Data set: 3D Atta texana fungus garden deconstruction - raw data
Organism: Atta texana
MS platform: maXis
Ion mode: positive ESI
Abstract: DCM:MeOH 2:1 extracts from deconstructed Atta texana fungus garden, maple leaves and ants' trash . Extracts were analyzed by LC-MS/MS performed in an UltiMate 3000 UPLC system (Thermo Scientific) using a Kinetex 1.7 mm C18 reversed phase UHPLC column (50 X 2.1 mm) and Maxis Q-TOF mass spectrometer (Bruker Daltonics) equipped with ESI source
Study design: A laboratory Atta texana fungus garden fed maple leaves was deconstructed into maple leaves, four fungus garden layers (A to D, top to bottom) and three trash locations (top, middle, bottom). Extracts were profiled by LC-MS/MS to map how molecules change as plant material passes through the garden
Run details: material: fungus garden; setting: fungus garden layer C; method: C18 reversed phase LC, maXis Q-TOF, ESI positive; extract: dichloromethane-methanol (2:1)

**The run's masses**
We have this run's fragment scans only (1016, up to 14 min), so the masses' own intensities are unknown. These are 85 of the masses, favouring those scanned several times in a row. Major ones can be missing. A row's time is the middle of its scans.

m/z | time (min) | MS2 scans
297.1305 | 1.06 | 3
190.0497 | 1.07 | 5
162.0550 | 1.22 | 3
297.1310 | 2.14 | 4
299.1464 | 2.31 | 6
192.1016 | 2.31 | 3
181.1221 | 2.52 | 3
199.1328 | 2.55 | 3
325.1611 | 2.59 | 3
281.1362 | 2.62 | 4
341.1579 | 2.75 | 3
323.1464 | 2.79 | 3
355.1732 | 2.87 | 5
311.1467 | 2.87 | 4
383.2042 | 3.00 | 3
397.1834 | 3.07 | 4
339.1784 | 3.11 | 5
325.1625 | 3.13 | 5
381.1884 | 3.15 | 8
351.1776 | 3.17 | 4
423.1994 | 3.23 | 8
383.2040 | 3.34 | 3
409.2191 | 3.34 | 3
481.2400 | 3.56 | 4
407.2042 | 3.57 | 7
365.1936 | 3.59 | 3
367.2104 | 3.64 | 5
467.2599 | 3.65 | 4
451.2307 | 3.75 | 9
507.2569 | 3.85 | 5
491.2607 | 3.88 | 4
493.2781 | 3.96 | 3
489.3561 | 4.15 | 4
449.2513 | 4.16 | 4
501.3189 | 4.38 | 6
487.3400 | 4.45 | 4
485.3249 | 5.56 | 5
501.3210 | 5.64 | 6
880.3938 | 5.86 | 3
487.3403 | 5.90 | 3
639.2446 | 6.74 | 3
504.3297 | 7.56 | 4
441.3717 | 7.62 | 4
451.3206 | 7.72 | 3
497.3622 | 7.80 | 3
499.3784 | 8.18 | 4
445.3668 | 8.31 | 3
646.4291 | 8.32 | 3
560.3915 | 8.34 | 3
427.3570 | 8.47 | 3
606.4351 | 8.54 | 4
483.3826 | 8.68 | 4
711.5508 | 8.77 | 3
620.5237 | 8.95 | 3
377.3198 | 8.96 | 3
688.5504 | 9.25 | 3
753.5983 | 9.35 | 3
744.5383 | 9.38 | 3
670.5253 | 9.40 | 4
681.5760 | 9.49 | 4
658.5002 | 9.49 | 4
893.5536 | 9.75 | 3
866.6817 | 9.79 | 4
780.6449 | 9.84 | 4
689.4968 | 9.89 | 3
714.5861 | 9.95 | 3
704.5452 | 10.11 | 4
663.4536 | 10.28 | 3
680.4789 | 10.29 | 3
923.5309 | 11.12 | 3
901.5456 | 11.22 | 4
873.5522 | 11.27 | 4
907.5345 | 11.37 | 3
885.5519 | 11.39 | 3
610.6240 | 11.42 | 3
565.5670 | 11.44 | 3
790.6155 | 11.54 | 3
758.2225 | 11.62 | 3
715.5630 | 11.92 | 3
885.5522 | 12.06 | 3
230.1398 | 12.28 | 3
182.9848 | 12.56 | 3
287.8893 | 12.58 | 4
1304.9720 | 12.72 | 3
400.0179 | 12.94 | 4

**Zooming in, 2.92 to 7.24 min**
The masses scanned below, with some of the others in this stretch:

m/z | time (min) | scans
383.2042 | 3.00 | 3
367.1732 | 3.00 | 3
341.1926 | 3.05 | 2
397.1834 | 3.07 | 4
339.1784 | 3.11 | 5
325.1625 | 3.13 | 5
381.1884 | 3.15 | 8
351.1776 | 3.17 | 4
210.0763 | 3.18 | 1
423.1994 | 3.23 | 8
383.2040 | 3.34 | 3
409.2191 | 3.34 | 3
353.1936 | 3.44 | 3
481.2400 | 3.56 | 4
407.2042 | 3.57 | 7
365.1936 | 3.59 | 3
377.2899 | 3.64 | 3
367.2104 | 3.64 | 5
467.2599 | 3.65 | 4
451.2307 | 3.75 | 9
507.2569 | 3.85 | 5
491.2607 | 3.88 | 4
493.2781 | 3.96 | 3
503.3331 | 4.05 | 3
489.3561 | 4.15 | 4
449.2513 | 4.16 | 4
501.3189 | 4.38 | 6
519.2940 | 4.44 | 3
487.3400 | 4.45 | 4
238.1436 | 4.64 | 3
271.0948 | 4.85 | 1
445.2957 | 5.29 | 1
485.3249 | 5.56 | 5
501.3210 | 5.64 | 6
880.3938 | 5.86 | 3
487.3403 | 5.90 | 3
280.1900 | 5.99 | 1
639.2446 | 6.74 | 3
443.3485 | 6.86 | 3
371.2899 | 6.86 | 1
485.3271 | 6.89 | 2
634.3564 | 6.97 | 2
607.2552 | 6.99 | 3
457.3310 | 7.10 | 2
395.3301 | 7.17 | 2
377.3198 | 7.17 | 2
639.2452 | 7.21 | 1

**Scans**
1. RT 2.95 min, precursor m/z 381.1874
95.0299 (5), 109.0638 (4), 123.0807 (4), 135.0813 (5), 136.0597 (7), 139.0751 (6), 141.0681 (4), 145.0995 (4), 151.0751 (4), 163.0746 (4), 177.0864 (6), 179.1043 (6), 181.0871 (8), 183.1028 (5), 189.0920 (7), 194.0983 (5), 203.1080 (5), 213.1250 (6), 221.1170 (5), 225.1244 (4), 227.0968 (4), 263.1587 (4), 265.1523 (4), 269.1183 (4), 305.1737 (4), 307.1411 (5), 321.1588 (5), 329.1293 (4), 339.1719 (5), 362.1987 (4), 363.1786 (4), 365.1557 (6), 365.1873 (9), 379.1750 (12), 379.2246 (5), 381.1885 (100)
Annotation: Ion formula probably C18H30NaO7+. This scan alone may not settle the call.

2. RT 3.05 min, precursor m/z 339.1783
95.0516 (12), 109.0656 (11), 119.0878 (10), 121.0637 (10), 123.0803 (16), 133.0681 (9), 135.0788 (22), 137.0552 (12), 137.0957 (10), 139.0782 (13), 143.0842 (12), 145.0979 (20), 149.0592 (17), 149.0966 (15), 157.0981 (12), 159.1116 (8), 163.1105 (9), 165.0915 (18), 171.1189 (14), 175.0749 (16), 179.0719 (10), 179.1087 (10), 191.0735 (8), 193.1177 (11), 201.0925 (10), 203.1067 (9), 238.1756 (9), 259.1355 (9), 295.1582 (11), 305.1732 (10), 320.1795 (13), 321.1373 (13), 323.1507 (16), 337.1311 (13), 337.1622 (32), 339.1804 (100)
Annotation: Small ions: 149.0966 C10H13O+, 123.0803 C8H11O+. No confident formula. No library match.

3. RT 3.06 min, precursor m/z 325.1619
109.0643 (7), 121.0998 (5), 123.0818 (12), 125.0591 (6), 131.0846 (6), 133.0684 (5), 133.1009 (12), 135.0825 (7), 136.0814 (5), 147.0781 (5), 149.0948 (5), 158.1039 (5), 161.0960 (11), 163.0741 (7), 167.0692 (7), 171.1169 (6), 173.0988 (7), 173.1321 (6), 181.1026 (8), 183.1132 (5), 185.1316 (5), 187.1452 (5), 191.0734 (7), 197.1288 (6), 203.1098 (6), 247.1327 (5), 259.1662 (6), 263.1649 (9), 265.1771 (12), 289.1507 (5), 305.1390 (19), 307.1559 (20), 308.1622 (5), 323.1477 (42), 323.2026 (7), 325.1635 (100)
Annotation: Ion formula probably C15H26NaO6+.

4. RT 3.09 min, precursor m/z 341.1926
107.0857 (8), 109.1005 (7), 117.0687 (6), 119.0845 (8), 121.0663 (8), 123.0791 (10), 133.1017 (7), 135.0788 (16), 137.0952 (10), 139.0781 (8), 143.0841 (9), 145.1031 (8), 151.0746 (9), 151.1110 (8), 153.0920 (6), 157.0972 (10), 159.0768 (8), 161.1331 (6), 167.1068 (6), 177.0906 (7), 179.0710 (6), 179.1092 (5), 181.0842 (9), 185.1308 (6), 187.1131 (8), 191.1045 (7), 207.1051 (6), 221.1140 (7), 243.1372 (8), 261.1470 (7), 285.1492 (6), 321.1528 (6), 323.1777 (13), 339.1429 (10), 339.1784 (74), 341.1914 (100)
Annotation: Small ions: 161.1331 C12H17+, 133.1017 C10H13+, 109.1005 C8H13+, 107.0857 C8H11+. No confident formula. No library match.

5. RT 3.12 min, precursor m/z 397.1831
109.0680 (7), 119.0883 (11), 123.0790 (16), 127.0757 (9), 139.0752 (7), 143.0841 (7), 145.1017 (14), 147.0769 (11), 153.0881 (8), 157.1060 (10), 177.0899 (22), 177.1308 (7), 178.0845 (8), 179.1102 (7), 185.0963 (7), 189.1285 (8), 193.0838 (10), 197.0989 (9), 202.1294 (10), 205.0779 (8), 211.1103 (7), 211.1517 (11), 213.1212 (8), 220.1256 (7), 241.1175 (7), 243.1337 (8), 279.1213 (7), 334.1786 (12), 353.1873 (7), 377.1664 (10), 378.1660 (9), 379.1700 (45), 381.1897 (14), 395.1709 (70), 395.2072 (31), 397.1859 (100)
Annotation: Small ions: 145.1017 C11H13+, 127.0757 C7H11O2+. No confident formula. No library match.

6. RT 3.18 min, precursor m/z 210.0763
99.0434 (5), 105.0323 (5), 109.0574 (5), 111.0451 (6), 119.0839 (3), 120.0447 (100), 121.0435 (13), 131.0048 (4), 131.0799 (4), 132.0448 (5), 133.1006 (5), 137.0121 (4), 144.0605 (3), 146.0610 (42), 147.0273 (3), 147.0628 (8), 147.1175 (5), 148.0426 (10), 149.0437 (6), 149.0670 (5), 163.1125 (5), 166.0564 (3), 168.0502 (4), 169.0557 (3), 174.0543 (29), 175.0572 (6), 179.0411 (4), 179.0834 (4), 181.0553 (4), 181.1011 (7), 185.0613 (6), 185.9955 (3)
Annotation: Likely formula C10H11NO4 ([M+H]+, ion C10H12NO4+). This scan alone may not settle the call.
Annotated peaks: m/z 99.0434 C5H7O2+ | m/z 120.0447 C7H6NO+ | m/z 132.0448 C8H6NO+ | m/z 174.0543 C10H8NO2+
Ranked candidates for C10H11NO4 [M+H]+: 2-[[(2S)-2-Hydroxy-1-oxopropyl]amino]benzoic acid, CC(O)C(=O)Nc1ccccc1C(=O)O: 0.34 | other: 0.66

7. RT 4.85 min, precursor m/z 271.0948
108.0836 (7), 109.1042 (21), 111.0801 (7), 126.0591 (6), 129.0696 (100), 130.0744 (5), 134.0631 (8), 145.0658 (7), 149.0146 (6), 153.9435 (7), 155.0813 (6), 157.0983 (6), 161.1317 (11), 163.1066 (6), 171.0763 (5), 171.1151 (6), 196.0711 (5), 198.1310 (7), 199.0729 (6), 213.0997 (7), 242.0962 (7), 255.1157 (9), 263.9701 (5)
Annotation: Likely formula C14H16O4 ([M+Na]+, ion C14H16NaO4+). This scan alone may not settle the call.
Annotated peaks: m/z 111.0801 C7H11O+ | m/z 129.0696 C10H9+ | m/z 199.0729 C11H12NaO2+
Ranked candidates for C14H16O4 [M+Na]+: [(E)-2-acetyloxy-4-phenylbut-3-enyl] acetate, CC(=O)OCC(C=Cc1ccccc1)OC(C)=O: 0.10 | (1-acetyloxy-1-phenylbut-3-en-2-yl) acetate, C=CC(OC(C)=O)C(OC(C)=O)c1ccccc1: 0.03 | other: 0.87

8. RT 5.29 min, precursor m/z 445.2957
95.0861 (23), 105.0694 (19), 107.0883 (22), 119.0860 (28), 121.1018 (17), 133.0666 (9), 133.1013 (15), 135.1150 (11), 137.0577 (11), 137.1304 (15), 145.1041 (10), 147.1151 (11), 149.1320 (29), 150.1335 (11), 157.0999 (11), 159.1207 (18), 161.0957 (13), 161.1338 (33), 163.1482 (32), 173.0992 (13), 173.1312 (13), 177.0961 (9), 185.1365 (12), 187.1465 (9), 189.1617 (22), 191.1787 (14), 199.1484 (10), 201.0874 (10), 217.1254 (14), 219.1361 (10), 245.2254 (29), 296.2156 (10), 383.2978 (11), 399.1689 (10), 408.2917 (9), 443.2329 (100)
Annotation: Ion formula probably C27H41O5+. This scan alone may not settle the call.

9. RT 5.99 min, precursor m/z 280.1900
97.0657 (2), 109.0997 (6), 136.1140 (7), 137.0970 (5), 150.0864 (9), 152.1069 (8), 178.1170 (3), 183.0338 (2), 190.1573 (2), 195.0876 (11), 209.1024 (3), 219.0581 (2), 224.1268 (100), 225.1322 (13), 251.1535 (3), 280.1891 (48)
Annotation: Likely formula C16H25NO3 ([M+H]+, ion C16H26NO3+). This scan alone may not settle the call.
Annotated peaks: m/z 137.0970 C9H13O+ | m/z 152.1069 C9H14NO+ | m/z 224.1268 C12H18NO3+ | m/z 280.1891 precursor
Ranked candidates for C16H25NO3 [M+H]+: Axomadol, COc1cccc(C2(O)CC(O)CCC2CN(C)C)c1: 0.38 | other: 0.62

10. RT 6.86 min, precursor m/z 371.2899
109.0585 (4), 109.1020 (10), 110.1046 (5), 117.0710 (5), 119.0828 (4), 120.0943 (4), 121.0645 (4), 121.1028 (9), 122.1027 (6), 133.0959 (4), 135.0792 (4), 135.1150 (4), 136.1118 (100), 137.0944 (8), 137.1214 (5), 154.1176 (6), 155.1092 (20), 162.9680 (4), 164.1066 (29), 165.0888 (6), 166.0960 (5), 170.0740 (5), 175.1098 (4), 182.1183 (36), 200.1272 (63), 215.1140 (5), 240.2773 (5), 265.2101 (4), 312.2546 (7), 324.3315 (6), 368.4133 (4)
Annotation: Composition C20H39N2O4+; not identified further. This ion alone may not settle the call.
Annotated peaks: m/z 109.1020 C8H13+ | m/z 121.0645 C8H9O+ | m/z 136.1118 C9H14N+ | m/z 164.1066 C10H14NO+ | m/z 182.1183 C10H16NO2+ | m/z 200.1272 C10H18NO3+ | m/z 312.2546 C18H34NO3+

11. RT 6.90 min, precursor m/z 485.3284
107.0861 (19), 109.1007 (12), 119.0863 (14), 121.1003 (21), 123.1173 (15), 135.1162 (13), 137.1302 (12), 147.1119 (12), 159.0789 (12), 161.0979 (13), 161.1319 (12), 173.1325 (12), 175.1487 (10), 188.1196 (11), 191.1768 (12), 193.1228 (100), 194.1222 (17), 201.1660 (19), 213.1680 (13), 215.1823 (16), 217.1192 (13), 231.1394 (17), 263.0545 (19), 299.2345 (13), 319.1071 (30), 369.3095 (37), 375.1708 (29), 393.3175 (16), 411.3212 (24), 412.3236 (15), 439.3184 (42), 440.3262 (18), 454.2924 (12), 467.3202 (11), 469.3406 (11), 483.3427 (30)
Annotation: Small ions: 173.1325 C13H17+, 161.1319 C12H17+, 147.1119 C6H15N2O2+, 135.1162 C10H15+, 123.1173 C9H15+, 121.1003 C9H13+, 119.0863 C9H11+, 109.1007 C8H13+, 107.0861 C8H11+. No confident formula. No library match.

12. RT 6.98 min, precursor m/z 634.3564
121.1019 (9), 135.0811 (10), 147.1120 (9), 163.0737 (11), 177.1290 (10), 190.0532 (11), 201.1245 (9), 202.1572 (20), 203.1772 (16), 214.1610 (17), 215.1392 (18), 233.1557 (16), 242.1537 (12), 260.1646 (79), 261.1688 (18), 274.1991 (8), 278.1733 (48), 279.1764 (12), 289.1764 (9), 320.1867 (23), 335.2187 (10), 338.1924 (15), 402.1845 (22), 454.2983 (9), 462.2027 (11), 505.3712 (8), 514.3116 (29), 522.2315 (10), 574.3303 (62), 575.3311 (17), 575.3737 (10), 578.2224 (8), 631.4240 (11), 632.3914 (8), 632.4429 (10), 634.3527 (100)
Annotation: Ion formula probably C32H53NNaO10+.
Annotated peaks: m/z 121.1019 C9H13+ | m/z 135.0811 C9H11O+ | m/z 163.0737 C8H12NaO2+ | m/z 201.1245 C12H18NaO+ | m/z 202.1572 C12H21NNa+ | m/z 242.1537 C16H20NO+ | m/z 260.1646 C16H22NO2+ | m/z 278.1733 C14H25NNaO3+ | m/z 289.1764 C16H26NaO3+ | m/z 320.1867 C18H26NO4+ | m/z 335.2187 C18H32NaO4+ | m/z 338.1924 C16H29NNaO5+ | m/z 454.2983 C21H44NO9+ | m/z 514.3116 C28H45NNaO6+ | m/z 522.2315 C24H37NNaO10+ | m/z 634.3527 precursor

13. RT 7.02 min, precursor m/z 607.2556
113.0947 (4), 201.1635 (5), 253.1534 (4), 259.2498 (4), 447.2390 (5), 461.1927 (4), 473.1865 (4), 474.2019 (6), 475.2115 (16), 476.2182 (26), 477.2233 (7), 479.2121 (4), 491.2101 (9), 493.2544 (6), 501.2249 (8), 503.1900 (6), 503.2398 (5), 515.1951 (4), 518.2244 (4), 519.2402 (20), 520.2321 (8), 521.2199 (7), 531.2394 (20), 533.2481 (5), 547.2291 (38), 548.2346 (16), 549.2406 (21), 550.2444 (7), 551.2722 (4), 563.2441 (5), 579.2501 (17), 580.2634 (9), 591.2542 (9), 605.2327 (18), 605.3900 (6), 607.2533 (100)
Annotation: Ion formula probably C35H35N4O6+. This scan alone may not settle the call.

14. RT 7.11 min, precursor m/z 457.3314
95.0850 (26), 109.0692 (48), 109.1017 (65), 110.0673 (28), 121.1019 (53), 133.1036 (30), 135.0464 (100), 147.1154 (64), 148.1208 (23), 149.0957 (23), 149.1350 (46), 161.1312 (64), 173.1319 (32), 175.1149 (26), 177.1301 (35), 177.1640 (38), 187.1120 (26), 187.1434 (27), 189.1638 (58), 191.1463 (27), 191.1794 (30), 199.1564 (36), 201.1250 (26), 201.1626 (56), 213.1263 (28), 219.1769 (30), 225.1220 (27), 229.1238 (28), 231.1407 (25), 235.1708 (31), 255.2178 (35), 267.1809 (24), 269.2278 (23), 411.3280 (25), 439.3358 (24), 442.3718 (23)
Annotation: Ion formula probably C29H45O4+.

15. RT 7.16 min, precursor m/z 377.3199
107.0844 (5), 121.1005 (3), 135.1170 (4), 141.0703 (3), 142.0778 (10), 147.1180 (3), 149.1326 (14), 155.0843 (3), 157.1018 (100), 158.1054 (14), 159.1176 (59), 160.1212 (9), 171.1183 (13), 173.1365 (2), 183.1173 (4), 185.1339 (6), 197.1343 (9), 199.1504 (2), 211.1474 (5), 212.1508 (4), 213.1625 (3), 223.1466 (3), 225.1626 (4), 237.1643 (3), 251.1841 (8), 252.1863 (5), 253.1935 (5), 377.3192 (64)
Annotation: Ion formula probably C28H41+.
Annotated peaks: m/z 107.0844 C8H11+ | m/z 149.1326 C11H17+ | m/z 157.1018 C12H13+ | m/z 159.1176 C12H15+ | m/z 211.1474 C16H19+ | m/z 253.1935 C19H25+ | m/z 377.3192 precursor

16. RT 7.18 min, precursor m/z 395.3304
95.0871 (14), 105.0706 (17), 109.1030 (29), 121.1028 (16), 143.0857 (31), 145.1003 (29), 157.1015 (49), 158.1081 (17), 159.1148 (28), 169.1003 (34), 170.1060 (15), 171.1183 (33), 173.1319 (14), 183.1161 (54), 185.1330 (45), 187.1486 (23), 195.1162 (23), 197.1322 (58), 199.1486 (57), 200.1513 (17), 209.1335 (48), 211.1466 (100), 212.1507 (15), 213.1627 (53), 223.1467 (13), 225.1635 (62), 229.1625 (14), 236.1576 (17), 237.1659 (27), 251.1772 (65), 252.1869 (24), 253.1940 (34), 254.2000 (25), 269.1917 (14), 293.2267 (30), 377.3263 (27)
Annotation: Composition C28H43O+; not identified further. Likely class: Steroids and steroid derivatives.
Annotated peaks: m/z 105.0706 C8H9+ | m/z 143.0857 C11H11+ | m/z 145.1003 C11H13+ | m/z 157.1015 C12H13+ | m/z 158.1081 C12H14+• | m/z 169.1003 C13H13+ | m/z 173.1319 C13H17+ | m/z 183.1161 C14H15+ | m/z 185.1330 C14H17+ | m/z 187.1486 C14H19+ | m/z 195.1162 C15H15+ | m/z 197.1322 C15H17+ | m/z 199.1486 C15H19+ | m/z 213.1627 C16H21+ | m/z 225.1635 C17H21+ | m/z 252.1869 C19H24+• | m/z 253.1940 C19H25+ | m/z 293.2267 C22H29+
Ranked candidates: Cerevisterol, CC(C)C(C)C=CC(C)C1CCC2C3=CC(O)C4(O)CC(O)CCC4(C)C3CCC21C as [M+H-2H2O]+: 0.16 | ergosta-5,7,22,24(28)-tetraen-3beta-ol, C=C(C=CC(C)C1CCC2C3=CC=C4CC(O)CCC4(C)C3CCC21C)C(C)C as [M+H]+: 0.14 | 2beta,3beta,12alpha-trihydroxyergosta-7,22-diene, CC(C)C(C)C=CC(C)C1CCC2C3=CCC4CC(O)C(O)CC4(C)C3CC(O)C21C as [M+H-2H2O]+: 0.06 | other: 0.64

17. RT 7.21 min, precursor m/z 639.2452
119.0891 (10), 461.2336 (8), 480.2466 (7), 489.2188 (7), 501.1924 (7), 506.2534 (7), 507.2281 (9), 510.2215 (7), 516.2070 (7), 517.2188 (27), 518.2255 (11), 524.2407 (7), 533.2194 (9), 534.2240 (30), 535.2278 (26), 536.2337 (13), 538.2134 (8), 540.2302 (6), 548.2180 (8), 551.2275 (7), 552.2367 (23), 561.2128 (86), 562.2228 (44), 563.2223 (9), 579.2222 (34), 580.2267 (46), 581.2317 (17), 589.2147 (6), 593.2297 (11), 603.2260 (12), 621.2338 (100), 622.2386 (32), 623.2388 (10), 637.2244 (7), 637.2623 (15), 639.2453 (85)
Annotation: Likely formula C35H34N4O8 ([M+H]+, ion C35H35N4O8+). Likely class: Tetrapyrroles and derivatives.
Annotated peaks: m/z 489.2188 C32H29N2O3+ | m/z 507.2281 C32H31N2O4+ | m/z 517.2188 C29H31N3O6+• | m/z 518.2255 C29H32N3O6+ | m/z 524.2407 C33H34NO5+ | m/z 533.2194 C32H29N4O4+ | m/z 534.2240 C29H32N3O7+ | m/z 548.2180 C33H30N3O5+ | m/z 551.2275 C32H31N4O5+ | m/z 552.2367 C34H34NO6+ | m/z 561.2128 C33H29N4O5+ | m/z 579.2222 C33H31N4O6+ | m/z 603.2260 C35H31N4O6+ | m/z 621.2338 C35H33N4O7+ | m/z 639.2453 precursor

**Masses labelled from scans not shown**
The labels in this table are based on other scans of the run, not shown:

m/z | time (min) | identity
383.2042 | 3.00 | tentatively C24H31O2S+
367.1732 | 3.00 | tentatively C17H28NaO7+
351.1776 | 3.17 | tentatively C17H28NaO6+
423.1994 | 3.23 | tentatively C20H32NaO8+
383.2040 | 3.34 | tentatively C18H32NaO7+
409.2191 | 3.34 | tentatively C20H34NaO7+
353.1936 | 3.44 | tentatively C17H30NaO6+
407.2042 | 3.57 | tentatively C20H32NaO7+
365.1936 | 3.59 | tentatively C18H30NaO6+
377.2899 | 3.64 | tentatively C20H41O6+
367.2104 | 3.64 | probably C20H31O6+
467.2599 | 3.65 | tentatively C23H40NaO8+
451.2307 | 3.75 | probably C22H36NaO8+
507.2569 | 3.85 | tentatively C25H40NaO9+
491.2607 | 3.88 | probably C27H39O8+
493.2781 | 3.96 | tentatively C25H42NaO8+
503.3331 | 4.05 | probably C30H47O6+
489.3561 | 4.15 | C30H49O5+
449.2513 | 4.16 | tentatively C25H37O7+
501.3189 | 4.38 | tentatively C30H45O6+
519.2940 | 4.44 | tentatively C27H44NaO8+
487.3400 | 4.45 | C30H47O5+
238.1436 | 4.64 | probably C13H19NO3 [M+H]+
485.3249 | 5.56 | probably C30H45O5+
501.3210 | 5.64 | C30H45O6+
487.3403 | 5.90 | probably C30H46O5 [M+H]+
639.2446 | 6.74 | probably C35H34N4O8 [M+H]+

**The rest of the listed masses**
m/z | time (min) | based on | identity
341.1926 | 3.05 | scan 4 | unlabelled
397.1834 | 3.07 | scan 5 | unlabelled
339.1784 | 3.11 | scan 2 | unlabelled
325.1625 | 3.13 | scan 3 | tentatively C15H26NaO6+
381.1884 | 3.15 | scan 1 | tentatively C18H30NaO7+
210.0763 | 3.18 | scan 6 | probably C10H11NO4 [M+H]+
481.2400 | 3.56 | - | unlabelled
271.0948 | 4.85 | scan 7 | probably C14H16O4 [M+Na]+
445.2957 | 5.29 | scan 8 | tentatively C27H41O5+
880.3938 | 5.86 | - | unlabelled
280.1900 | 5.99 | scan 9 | probably C16H25NO3 [M+H]+
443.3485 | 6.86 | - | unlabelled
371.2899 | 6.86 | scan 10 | probably C20H39N2O4+
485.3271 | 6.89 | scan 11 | unlabelled
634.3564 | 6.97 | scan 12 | tentatively C32H53NNaO10+
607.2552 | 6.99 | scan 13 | tentatively C35H35N4O6+
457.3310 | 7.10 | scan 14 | tentatively C29H45O4+
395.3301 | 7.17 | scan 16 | C28H43O+
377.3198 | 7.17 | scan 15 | tentatively C28H41+
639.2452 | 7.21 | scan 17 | probably C35H34N4O8 [M+H]+